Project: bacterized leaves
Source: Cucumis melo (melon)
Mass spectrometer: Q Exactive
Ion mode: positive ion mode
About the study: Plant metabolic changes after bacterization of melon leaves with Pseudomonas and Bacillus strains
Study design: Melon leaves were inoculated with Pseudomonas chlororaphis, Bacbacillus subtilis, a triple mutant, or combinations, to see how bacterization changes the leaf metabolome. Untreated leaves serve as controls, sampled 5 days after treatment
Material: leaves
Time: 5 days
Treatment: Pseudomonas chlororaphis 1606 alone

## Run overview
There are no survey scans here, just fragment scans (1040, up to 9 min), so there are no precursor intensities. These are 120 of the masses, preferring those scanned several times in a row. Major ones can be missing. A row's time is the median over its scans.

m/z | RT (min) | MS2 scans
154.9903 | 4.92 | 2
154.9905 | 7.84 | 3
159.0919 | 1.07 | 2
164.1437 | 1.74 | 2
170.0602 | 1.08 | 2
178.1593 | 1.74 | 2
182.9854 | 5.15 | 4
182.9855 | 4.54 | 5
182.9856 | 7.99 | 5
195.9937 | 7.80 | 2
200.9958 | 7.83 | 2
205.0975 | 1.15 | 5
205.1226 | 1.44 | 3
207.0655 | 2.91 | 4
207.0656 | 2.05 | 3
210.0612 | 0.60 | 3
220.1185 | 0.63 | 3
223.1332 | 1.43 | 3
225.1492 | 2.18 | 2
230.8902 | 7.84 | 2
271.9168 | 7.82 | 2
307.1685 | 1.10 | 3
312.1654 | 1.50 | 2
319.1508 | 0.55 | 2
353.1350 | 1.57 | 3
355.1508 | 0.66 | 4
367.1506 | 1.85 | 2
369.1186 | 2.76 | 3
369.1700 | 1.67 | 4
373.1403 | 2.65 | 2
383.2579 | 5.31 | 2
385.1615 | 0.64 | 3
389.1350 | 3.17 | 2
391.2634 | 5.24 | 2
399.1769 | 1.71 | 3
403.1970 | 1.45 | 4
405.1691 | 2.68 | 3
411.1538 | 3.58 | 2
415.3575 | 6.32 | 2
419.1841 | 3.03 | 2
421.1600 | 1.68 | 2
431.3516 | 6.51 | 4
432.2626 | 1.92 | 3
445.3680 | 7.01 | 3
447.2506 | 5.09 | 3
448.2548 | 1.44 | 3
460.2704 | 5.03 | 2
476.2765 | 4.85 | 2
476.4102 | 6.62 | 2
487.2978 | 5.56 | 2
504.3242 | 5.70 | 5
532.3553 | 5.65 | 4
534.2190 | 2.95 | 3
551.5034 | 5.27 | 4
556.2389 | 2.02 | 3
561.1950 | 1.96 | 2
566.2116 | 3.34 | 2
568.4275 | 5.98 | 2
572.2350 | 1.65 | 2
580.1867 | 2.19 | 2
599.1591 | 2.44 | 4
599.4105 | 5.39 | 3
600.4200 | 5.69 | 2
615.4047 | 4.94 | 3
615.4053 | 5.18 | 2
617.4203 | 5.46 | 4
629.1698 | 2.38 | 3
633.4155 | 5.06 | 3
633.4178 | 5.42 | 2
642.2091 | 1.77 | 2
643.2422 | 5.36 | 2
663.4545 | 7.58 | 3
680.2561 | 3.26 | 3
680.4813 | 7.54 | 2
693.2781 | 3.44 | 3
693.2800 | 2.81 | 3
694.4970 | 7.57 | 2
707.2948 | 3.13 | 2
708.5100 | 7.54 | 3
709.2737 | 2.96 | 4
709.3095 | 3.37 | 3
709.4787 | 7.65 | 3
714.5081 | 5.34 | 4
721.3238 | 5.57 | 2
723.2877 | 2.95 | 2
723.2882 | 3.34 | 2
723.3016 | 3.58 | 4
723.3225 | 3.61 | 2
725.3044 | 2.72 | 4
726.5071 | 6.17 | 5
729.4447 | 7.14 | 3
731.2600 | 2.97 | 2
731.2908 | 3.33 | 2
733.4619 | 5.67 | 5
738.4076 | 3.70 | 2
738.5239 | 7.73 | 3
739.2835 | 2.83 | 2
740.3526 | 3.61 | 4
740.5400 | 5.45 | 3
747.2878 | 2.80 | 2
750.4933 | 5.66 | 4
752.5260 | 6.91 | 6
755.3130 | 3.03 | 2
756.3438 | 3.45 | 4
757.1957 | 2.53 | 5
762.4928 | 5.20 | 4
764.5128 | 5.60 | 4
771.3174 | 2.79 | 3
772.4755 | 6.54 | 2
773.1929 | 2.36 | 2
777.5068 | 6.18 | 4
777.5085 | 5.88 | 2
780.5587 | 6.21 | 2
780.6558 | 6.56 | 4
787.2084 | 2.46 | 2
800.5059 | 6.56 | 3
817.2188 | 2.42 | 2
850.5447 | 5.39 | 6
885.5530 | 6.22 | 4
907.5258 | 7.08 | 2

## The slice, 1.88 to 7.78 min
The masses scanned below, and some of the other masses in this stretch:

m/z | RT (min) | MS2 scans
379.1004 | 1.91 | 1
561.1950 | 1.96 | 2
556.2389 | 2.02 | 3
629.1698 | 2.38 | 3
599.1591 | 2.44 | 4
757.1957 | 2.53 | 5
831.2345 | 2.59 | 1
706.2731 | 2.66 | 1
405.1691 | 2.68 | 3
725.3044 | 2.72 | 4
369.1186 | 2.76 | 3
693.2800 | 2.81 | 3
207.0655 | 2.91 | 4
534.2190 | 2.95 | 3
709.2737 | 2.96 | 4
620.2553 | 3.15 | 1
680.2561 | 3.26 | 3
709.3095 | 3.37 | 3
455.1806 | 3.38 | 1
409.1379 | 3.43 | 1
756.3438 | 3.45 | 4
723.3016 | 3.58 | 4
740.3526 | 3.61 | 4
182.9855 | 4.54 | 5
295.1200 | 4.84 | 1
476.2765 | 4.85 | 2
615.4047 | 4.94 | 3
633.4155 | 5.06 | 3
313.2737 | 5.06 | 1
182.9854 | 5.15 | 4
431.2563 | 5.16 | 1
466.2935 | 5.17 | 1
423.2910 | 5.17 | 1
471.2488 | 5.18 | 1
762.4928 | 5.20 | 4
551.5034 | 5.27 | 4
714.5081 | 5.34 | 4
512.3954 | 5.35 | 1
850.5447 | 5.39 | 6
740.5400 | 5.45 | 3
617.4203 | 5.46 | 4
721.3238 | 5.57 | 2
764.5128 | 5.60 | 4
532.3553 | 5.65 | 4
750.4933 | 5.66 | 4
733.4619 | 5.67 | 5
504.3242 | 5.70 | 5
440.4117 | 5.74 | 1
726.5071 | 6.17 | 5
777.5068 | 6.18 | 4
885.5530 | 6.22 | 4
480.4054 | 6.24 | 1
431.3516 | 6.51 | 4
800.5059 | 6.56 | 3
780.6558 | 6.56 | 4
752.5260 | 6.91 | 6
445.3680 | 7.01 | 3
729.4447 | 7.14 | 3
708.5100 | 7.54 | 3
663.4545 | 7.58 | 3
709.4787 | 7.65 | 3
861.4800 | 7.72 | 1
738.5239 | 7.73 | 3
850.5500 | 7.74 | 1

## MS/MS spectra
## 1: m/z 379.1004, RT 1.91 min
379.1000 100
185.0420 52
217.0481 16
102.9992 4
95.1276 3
Ion C16H20NaO9+, likely [M+Na]+ of C16H20O9; structure open. Confidence 0.90.
Annotated peaks: 185.0420: C6H10NaO5+ (C10H10O4 lost); 217.0481: C10H10NaO4+ (C6H10O5 lost); 379.1000: precursor

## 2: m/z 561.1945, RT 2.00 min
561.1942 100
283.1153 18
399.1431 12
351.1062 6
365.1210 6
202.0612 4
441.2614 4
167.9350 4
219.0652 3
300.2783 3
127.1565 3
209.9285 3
Ion C26H34NaO12+, likely [M+Na]+ of C26H34O12; structure open. Confidence 0.94.
Chance of each structure for C26H34O12 [M+Na]+: Citrusin A, COc1cc(C=CCO)ccc1OC(CO)C(O)c1ccc(OC2OC(CO)C(O)C(O)C2O)c(OC)c1 (45%); COc1ccc(C=CCO)cc1OC(CO)C(O)c1ccc(OC2OC(CO)C(O)C(O)C2O)c(OC)c1 (5%); COc1cc(C(O)C(COC2OC(CO)C(O)C(O)C2O)Oc2ccc(C=CCO)cc2OC)ccc1O (3%); not listed (47%)
Annotated peaks: 202.0612: C10H11NaO3+•; 219.0652: C12H11O4+; 283.1153: C12H20NaO6+; 351.1062: C15H20NaO8+; 365.1210: C16H22NaO8+ (C10H12O4 lost); 561.1942: precursor

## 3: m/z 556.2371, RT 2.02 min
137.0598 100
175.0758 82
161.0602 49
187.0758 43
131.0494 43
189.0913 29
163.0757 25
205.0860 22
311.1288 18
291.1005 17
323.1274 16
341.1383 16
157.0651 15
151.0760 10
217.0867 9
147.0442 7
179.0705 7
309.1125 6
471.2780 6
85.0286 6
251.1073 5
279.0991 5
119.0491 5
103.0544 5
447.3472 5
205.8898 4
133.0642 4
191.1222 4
Comes out with scan 2, and together they fit one molecule, C26H34O12, as [M+Na]+ there and [M+NH4]+ here. [M+NH4]+ of C26H34O12: COc1cc(C(O)C2COC(c3ccc(OC4OC(CO)C(O)C(O)C4O)c(OC)c3)C2CO)ccc1O, or an isomer much like it. Confidence 0.91. Class: Lignan glycosides.
Chance of each structure for C26H34O12 [M+NH4]+: olivil 4-O-glucopyranoside, COc1cc(CC2(O)COC(c3ccc(OC4OC(CO)C(O)C(O)C4O)c(OC)c3)C2CO)ccc1O (8%); COc1cc(C(O)C2COC(c3ccc(OC4OC(CO)C(O)C(O)C4O)c(OC)c3)C2CO)ccc1O (8%); Olivil 4'-O-glucoside, COc1cc(C2OCC(O)(Cc3ccc(OC4OC(CO)C(O)C(O)C4O)c(OC)c3)C2CO)ccc1O (6%); COc1cc2c(cc1O)CC(O)(CO)C(CO)C2c1ccc(OC2OC(CO)C(O)C(O)C2O)c(OC)c1 (5%); Tanegoside (Not validated), COc1cc(C2OCC(C(OC3OC(CO)C(O)C(O)C3O)c3ccc(O)c(OC)c3)C2CO)ccc1O (4%); not listed (69%)
Annotated peaks: 85.0286: C4H5O2+; 103.0544: C8H7+; 119.0491: C8H7O+; 131.0494: C9H7O+; 133.0642: C9H9O+; 137.0598: C8H9O2+; 147.0442: C9H7O2+; 151.0760: C9H11O2+; 157.0651: C11H9O+; 161.0602: C10H9O2+; 163.0757: C10H11O2+; 175.0758: C11H11O2+; 179.0705: C10H11O3+; 187.0758: C12H11O2+; 189.0913: C12H13O2+; 205.0860: C12H13O3+; 217.0867: C13H13O3+; 251.1073: C17H15O2+

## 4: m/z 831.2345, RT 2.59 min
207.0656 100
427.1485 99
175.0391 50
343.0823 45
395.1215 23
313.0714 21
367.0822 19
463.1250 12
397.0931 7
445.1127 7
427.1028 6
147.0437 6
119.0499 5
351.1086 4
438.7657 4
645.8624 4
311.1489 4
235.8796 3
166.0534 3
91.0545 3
Ion C39H43O20+, likely [M+H]+ of C39H42O20; structure open. This scan alone may not settle the call. Confidence 0.82.
Chance of each structure for C39H42O20 [M+H]+: 7-O-(6-sinapoylglucosyl)isoscoparin, COc1cc(-c2cc(=O)c3c(O)c(C4OC(CO)C(O)C(O)C4O)c(OC4OC(COC(=O)C=Cc5cc(OC)c(O)c(OC)c5)C(O)C(O)C4O)cc3o2)ccc1O (18%); COc1cc(-c2cc(=O)c3c(O)c(C4OC(CO)C(O)C(O)C4OC4OC(COC(=O)C=Cc5cc(OC)c(O)c(OC)c5)C(O)C(O)C4O)c(O)cc3o2)ccc1O (in silico) (9%); not listed (73%)
Annotated peaks: 119.0499: C8H7O+; 147.0437: C9H7O2+; 175.0391: C10H7O3+; 207.0656: C11H11O4+; 313.0714: C17H13O6+; 343.0823: C18H15O7+; 351.1086: C17H19O8+; 367.0822: C20H15O7+; 397.0931: C21H17O8+; 427.1028: C22H19O9+; 427.1485: C34H19+; 445.1127: C22H21O10+; 463.1250: C22H23O11+

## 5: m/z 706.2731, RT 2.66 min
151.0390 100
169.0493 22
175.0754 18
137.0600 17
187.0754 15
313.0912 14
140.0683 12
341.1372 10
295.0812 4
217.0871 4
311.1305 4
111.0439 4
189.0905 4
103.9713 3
Ion C34H44NO15+, likely [M+NH4]+ of C34H40O15; structure open. Confidence 0.98. Class: Lignan glycosides.
Chance of each structure for C34H40O15 [M+NH4]+: COc1cc(C(=O)OCC2OC(Oc3ccc(C4OCC(C(O)c5ccc(O)c(OC)c5)C4CO)cc3OC)C(O)C(O)C2O)ccc1O (in silico) (9%); COc1cc(C(=O)OCC2OC(Oc3ccc(C(O)C4COC(c5ccc(O)c(OC)c5)C4CO)cc3OC)C(O)C(O)C2O)ccc1O (in silico) (7%); not listed (84%)
Annotated peaks: 137.0600: C8H9O2+; 151.0390: C8H7O3+; 169.0493: C8H9O4+; 175.0754: C11H11O2+; 187.0754: C12H11O2+; 217.0871: C13H13O3+; 295.0812: C14H15O7+; 313.0912: C14H17O8+

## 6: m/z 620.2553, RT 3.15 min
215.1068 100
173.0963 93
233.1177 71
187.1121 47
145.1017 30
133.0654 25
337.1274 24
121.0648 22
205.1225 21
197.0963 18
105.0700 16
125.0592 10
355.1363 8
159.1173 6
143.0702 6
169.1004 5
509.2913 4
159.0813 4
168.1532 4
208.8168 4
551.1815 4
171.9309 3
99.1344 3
Ion C27H42NO15+, likely [M+NH4]+ of C27H38O15; structure open. Confidence 0.73.
Annotated peaks: 105.0700: C8H9+; 121.0648: C8H9O+; 125.0592: C7H9O2+; 133.0654: C9H9O+; 143.0702: C7H11O3+; 145.1017: C11H13+; 159.0813: C11H11O+; 159.1173: C12H15+; 169.1004: C13H13+; 173.0963: C12H13O+; 187.1121: C13H15O+; 197.0963: C14H13O+; 205.1225: C13H17O2+; 215.1068: C14H15O2+; 233.1177: C14H17O3+; 337.1274: C17H21O7+

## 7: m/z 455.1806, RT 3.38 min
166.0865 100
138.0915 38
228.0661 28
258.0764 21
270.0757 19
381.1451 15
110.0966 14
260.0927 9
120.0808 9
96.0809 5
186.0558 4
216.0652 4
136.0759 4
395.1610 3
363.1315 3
Ion C24H27N2O7+, likely [M+H]+ of C24H26N2O7; structure open. Confidence 0.98. Class: Quinolines and derivatives.
Annotated peaks: 96.0809: C6H10N+; 110.0966: C7H12N+; 120.0808: C8H10N+; 138.0915: C8H12NO+; 166.0865: C9H12NO2+; 186.0558: C11H8NO2+; 228.0661: C13H10NO3+; 258.0764: C14H12NO4+ (C10H15NO3 lost); 260.0927: C14H14NO4+ (C10H13NO3 lost); 270.0757: C15H12NO4+ (C9H15NO3 lost); 381.1451: C21H21N2O5+ (C3H6O2 lost)

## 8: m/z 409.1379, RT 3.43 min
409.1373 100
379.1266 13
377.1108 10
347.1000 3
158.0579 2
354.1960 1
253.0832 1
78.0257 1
Ion C20H22N2NaO6+, likely [M+Na]+ of C20H22N2O6; structure open. Confidence 0.96.
Annotated peaks: 158.0579: C8H9NNaO+; 347.1000: C18H16N2NaO4+ (C2H6O2 lost); 377.1108: C19H18N2NaO5+ (CH4O lost); 379.1266: C19H20N2NaO5+ (CH2O lost); 409.1373: precursor

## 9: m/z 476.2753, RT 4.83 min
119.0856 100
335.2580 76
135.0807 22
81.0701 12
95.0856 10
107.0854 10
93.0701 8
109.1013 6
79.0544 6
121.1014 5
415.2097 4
Ion formula C23H43NO7P+; adduct and structure open. Confidence 1.00.
Annotated peaks: 79.0544: C6H7+; 81.0701: C6H9+; 93.0701: C7H9+; 95.0856: C7H11+; 107.0854: C8H11+; 109.1013: C8H13+; 119.0856: C9H11+; 121.1014: C9H13+; 135.0807: C9H11O+; 335.2580: C21H35O3+ (C2H8NO4P lost)

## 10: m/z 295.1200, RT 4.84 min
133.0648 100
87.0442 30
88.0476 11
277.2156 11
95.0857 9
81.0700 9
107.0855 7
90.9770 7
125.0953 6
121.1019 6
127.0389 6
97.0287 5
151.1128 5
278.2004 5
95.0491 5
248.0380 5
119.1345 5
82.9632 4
Tentative composition C16H15N4O2+. The call may need more than this one scan. Confidence 0.55.
Annotated peaks: 81.0700: C6H9+; 87.0442: C4H7O2+; 95.0491: C6H7O+; 97.0287: C5H5O2+ (C11H10N4 lost); 107.0855: C8H11+ (C8H4N4O2 lost); 133.0648: C9H9O+ (C7H6N4O lost)

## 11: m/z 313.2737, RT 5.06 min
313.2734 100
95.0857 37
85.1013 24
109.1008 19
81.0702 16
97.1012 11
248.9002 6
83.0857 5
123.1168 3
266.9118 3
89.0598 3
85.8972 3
Ion formula C19H37O3+; adduct and structure open. Confidence 1.00. Class: Glycerolipids.
Annotated peaks: 81.0702: C6H9+; 83.0857: C6H11+; 85.1013: C6H13+; 95.0857: C7H11+; 97.1012: C7H13+; 109.1008: C8H13+; 123.1168: C9H15+ (C10H22O3 lost); 313.2734: precursor

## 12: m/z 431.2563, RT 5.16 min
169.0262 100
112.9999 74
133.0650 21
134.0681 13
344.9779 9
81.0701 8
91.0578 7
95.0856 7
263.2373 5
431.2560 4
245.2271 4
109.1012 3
Ion formula C22H40O6P+; adduct and structure open. Another ion of the same compound would help confirm this. Confidence 0.97.
Annotated peaks: 81.0701: C6H9+; 95.0856: C7H11+; 112.9999: CH6O4P+; 133.0650: C9H9O+; 169.0262: C4H10O5P+; 263.2373: C18H31O+ (C4H9O5P lost); 431.2560: precursor

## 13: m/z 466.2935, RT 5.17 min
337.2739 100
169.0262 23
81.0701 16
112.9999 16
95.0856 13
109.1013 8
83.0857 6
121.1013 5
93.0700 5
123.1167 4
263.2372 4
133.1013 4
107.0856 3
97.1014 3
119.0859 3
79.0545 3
[M+NH4]+ of C22H41O7P; a weak lead is CCCCCC=CCC=CCCCCCCCC(=O)OCC(O)COP(=O)(O)OC or something close to it. Confidence 0.52.
Annotated peaks: 81.0701: C6H9+; 83.0857: C6H11+; 93.0700: C7H9+; 95.0856: C7H11+; 109.1013: C8H13+; 112.9999: CH6O4P+; 121.1013: C9H13+; 123.1167: C9H15+; 133.1013: C10H13+; 169.0262: C4H10O5P+; 263.2372: C18H31O+; 337.2739: C21H37O3+

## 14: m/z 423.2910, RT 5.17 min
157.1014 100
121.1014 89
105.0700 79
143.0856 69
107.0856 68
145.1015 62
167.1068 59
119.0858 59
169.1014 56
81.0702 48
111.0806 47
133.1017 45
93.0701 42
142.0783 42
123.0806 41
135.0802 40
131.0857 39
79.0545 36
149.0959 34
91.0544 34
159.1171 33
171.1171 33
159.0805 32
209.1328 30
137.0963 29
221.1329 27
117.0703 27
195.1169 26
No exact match. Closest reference: Drospirenone, CC12CCC(=O)C=C1C1CC1C1C2CCC2(C)C1C1CC1C21CCC(=O)O1 ([M+H]+ 367.2268), shifted by +56.0626 (+C4H8). Formula C28H38O3, [M+H]+. The formula is firmer than the structure.
Annotated peaks: 105.0700: C8H9+; 107.0856: C8H11+; 117.0703: C9H9+; 119.0858: C9H11+; 121.1014: C9H13+; 123.0806: C8H11O+; 131.0857: C10H11+; 133.1017: C10H13+; 135.0802: C9H11O+; 137.0963: C9H13O+; 142.0783: C11H10+•; 143.0856: C11H11+; 145.1015: C11H13+; 149.0959: C10H13O+; 157.1014: C12H13+; 159.0805: C11H11O+; 159.1171: C12H15+; 167.1068: C10H15O2+; 169.1014: C13H13+; 171.1171: C13H15+; 195.1169: C15H15+; 209.1328: C16H17+; 221.1329: C17H17+

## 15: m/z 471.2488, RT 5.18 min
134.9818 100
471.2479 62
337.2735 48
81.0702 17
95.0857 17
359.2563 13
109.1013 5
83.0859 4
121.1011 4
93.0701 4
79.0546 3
Elutes with scan 13, and together they fit one molecule, C22H41O7P, as [M+NH4]+ there and [M+Na]+ here. That would make the ion C22H41NaO7P+.
Chance of each structure for C22H41O7P [M+Na]+: CCCCCC=CCC=CCCCCCCCC(=O)OCC(O)COP(=O)(O)OC (43%); CCCCCC=CCC=CCCCCCCCC(=O)OC(CO)COP(=O)(O)OC (in silico) (6%); not listed (51%)
Annotated peaks: 81.0702: C6H9+; 95.0857: C7H11+; 109.1013: C8H13+; 134.9818: CH5NaO4P+; 337.2735: C21H37O3+ (CH4NaO4P lost); 359.2563: C21H36NaO3+ (CH5O4P lost); 471.2479: precursor

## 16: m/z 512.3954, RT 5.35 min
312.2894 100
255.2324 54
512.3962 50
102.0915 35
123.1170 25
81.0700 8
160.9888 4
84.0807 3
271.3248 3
Tentative composition C29H54NO6+. Confidence 0.77.
Annotated peaks: 81.0700: C6H9+; 102.0915: C5H12NO+; 123.1170: C9H15+; 255.2324: C16H31O2+; 312.2894: C19H38NO2+; 512.3962: precursor

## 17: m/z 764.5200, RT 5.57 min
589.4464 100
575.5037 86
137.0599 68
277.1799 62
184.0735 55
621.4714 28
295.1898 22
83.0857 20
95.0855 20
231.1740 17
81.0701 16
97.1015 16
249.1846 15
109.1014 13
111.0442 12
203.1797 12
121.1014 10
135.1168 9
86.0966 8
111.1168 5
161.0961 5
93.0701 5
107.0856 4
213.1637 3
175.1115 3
Formula only (level 4): ion C43H75NO8P+; adduct uncertain.
Annotated peaks: 81.0701: C6H9+; 83.0857: C6H11+; 86.0966: C5H12N+; 93.0701: C7H9+; 95.0855: C7H11+; 97.1015: C7H13+; 109.1014: C8H13+; 111.0442: C6H7O2+; 111.1168: C8H15+; 121.1014: C9H13+; 135.1168: C10H15+; 137.0599: C8H9O2+; 161.0961: C11H13O+; 184.0735: C5H15NO4P+; 203.1797: C15H23+; 231.1740: C16H23O+; 249.1846: C16H25O2+; 277.1799: C17H25O3+; 295.1898: C17H27O4+; 575.5037: C37H67O4+ (C6H8NO4P lost)

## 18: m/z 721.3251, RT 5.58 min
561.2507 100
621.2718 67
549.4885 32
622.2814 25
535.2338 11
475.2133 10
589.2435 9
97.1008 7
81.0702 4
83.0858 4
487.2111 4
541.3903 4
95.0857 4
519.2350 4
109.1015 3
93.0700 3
Ion C41H45N4O8+, likely [M+H]+ of C41H44N4O8; structure open. Confidence 0.93. Class: Tetrapyrroles and derivatives.
Annotated peaks: 81.0702: C6H9+; 83.0858: C6H11+; 97.1008: C7H13+; 487.2111: C30H31O6+; 589.2435: C35H33N4O5+ (C6H12O3 lost); 621.2718: C36H37N4O6+ (C5H8O2 lost); 622.2814: C38H40NO7+ (C3H5N3O lost)

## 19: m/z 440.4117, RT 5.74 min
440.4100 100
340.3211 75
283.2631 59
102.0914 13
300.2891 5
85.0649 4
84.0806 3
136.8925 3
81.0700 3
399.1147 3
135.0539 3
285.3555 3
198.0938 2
Ion C27H54NO3+, likely [M+H]+ of C27H53NO3; structure open. Confidence 0.96. Class: Fatty Acyls.
Chance of each structure for C27H53NO3 [M+H]+: CCCCCCCCCCCCCCCC(=O)OCCN1C(C)(C)CC(O)CC1(C)C (in silico) (20%); not listed (80%)
Annotated peaks: 84.0806: C5H10N+; 85.0649: C5H9O+; 102.0914: C5H12NO+; 283.2631: C18H35O2+ (C9H19NO lost); 300.2891: C18H38NO2+ (C9H16O lost); 340.3211: C21H42NO2+ (C6H12O lost); 440.4100: precursor

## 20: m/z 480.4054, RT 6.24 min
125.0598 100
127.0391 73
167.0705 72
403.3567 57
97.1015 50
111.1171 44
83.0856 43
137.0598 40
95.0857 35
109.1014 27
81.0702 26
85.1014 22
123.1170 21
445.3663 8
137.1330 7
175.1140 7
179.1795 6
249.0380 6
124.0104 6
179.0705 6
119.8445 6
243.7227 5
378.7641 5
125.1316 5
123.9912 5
Ion C29H54NO4+, likely [M+NH4]+ of C29H50O4; structure open. Confidence 0.97.
Chance of each structure for C29H50O4 [M+NH4]+: Alpha-Tocospiro A, CC(=O)C1(O)C(C)=C(C)C(=O)C12CCC(C)(CCCC(C)CCCC(C)CCCC(C)C)O2 (34%); not listed (66%)
Annotated peaks: 81.0702: C6H9+; 83.0856: C6H11+; 85.1014: C6H13+; 95.0857: C7H11+; 97.1015: C7H13+; 109.1014: C8H13+; 111.1171: C8H15+; 123.1170: C9H15+; 125.0598: C7H9O2+; 125.1316: C9H17+; 127.0391: C6H7O3+; 137.0598: C8H9O2+; 137.1330: C10H17+; 167.0705: C9H11O3+; 179.0705: C10H11O3+; 179.1795: C13H23+; 403.3567: C27H47O2+ (C2H7NO2 lost); 445.3663: C29H49O3+ (H2O + NH3 lost)

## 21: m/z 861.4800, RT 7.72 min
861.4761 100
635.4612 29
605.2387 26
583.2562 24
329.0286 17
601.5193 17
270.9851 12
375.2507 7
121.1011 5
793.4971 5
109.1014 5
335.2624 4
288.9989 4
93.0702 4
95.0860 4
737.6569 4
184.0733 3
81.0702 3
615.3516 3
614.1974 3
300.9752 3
Low-mass fragments fit 121.1011 C9H13+, 109.1014 C8H13+, 95.0860 C7H11+, 93.0702 C7H9+, 81.0702 C6H9+. Formula: undetermined. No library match.

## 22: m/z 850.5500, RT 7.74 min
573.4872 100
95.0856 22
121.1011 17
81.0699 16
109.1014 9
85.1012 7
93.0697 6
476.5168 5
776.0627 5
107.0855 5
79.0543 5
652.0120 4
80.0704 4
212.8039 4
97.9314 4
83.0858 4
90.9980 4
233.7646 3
Ion C43H81NO13P+, likely [M+NH4]+ of C43H77O13P; structure open. Confidence 0.95. Class: Glycerophospholipids.
Annotated peaks: 79.0543: C6H7+; 81.0699: C6H9+; 85.1012: C6H13+; 93.0697: C7H9+; 95.0856: C7H11+; 107.0855: C8H11+; 109.1014: C8H13+; 121.1011: C9H13+; 573.4872: C37H65O4+

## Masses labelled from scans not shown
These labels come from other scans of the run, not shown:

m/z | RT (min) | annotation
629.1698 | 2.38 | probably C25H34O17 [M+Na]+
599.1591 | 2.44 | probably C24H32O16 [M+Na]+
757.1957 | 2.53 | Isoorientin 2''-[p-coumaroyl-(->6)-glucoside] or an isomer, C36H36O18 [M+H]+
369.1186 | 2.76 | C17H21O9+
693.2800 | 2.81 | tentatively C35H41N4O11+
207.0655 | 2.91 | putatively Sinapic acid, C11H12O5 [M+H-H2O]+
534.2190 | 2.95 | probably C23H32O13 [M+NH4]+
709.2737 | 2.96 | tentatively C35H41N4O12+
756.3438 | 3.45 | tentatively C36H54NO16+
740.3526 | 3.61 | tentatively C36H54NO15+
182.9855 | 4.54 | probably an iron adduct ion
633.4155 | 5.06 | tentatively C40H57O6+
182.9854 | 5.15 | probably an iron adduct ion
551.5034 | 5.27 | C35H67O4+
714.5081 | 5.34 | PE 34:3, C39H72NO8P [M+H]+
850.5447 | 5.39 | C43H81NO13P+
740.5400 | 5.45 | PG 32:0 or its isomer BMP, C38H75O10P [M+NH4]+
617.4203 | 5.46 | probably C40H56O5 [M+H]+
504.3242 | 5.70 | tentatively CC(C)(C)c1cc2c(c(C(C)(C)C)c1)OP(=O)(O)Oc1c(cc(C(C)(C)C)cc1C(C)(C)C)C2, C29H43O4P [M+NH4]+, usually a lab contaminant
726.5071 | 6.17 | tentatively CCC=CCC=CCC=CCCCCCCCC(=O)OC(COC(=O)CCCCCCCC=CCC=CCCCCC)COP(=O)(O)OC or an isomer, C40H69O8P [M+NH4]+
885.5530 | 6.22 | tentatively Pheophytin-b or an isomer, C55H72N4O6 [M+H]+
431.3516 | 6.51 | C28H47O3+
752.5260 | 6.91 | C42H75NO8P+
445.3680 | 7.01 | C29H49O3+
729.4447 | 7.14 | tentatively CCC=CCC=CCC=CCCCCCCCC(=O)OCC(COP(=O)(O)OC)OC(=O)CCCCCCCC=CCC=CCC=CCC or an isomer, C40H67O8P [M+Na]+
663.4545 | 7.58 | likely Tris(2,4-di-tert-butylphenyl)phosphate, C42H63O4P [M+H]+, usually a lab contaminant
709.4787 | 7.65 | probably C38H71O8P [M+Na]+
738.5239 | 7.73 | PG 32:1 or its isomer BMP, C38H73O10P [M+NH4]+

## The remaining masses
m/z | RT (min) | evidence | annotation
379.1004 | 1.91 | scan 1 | probably C16H20O9 [M+Na]+
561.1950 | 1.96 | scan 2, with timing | probably [M+Na]+ of the molecule that gives 556.2389 (C26H34O12)
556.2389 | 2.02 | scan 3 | COc1cc(C(O)C2COC(c3ccc(OC4OC(CO)C(O)C(O)C4O)c(OC)c3)C2CO)ccc1O or an isomer, C26H34O12 [M+NH4]+
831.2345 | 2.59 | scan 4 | probably C39H42O20 [M+H]+
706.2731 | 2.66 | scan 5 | probably C34H40O15 [M+NH4]+
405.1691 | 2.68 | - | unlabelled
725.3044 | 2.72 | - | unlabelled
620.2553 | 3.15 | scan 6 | probably C27H38O15 [M+NH4]+
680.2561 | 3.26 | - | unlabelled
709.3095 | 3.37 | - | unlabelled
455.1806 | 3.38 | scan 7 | probably C24H26N2O7 [M+H]+
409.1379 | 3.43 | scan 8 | probably C20H22N2O6 [M+Na]+
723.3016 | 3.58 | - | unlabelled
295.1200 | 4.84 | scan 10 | tentatively C16H15N4O2+
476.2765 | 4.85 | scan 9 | C23H43NO7P+
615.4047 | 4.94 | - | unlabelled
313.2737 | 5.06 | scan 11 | C19H37O3+
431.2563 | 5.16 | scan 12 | probably C22H40O6P+
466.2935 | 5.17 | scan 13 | tentatively CCCCCC=CCC=CCCCCCCCC(=O)OCC(O)COP(=O)(O)OC or an isomer, C22H41O7P [M+NH4]+
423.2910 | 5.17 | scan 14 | probably C28H38O3 [M+H]+
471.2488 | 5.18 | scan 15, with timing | probably [M+Na]+ of the molecule that gives 466.2935 (tentatively CCCCCC=CCC=CCCCCCCCC(=O)OCC(O)COP(=O)(O)OC or an isomer)
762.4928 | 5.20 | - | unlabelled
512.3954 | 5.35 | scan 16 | tentatively C29H54NO6+
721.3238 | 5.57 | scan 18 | probably C41H44N4O8 [M+H]+
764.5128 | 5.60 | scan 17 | C43H75NO8P+
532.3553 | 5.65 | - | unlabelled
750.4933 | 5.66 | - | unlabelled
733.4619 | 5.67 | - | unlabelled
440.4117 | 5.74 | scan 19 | probably C27H53NO3 [M+H]+
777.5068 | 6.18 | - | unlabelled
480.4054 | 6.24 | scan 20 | probably C29H50O4 [M+NH4]+
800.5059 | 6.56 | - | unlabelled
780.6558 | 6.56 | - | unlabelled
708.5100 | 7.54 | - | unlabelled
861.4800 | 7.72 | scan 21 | unlabelled
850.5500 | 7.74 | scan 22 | probably C43H77O13P [M+NH4]+

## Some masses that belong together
- At 2.02 min, 2 masses probably come from one molecule, COc1cc(C(O)C2COC(c3ccc(OC4OC(CO)C(O)C(O)C4O)c(OC)c3)C2CO)ccc1O or an isomer (C26H34O12): 556.2389 [M+NH4]+ and 561.1950 [M+Na]+.
- At 5.17 min, 2 masses probably come from one molecule, tentatively CCCCCC=CCC=CCCCCCCCC(=O)OCC(O)COP(=O)(O)OC or an isomer (C22H41O7P): 466.2935 [M+NH4]+ and 471.2488 [M+Na]+.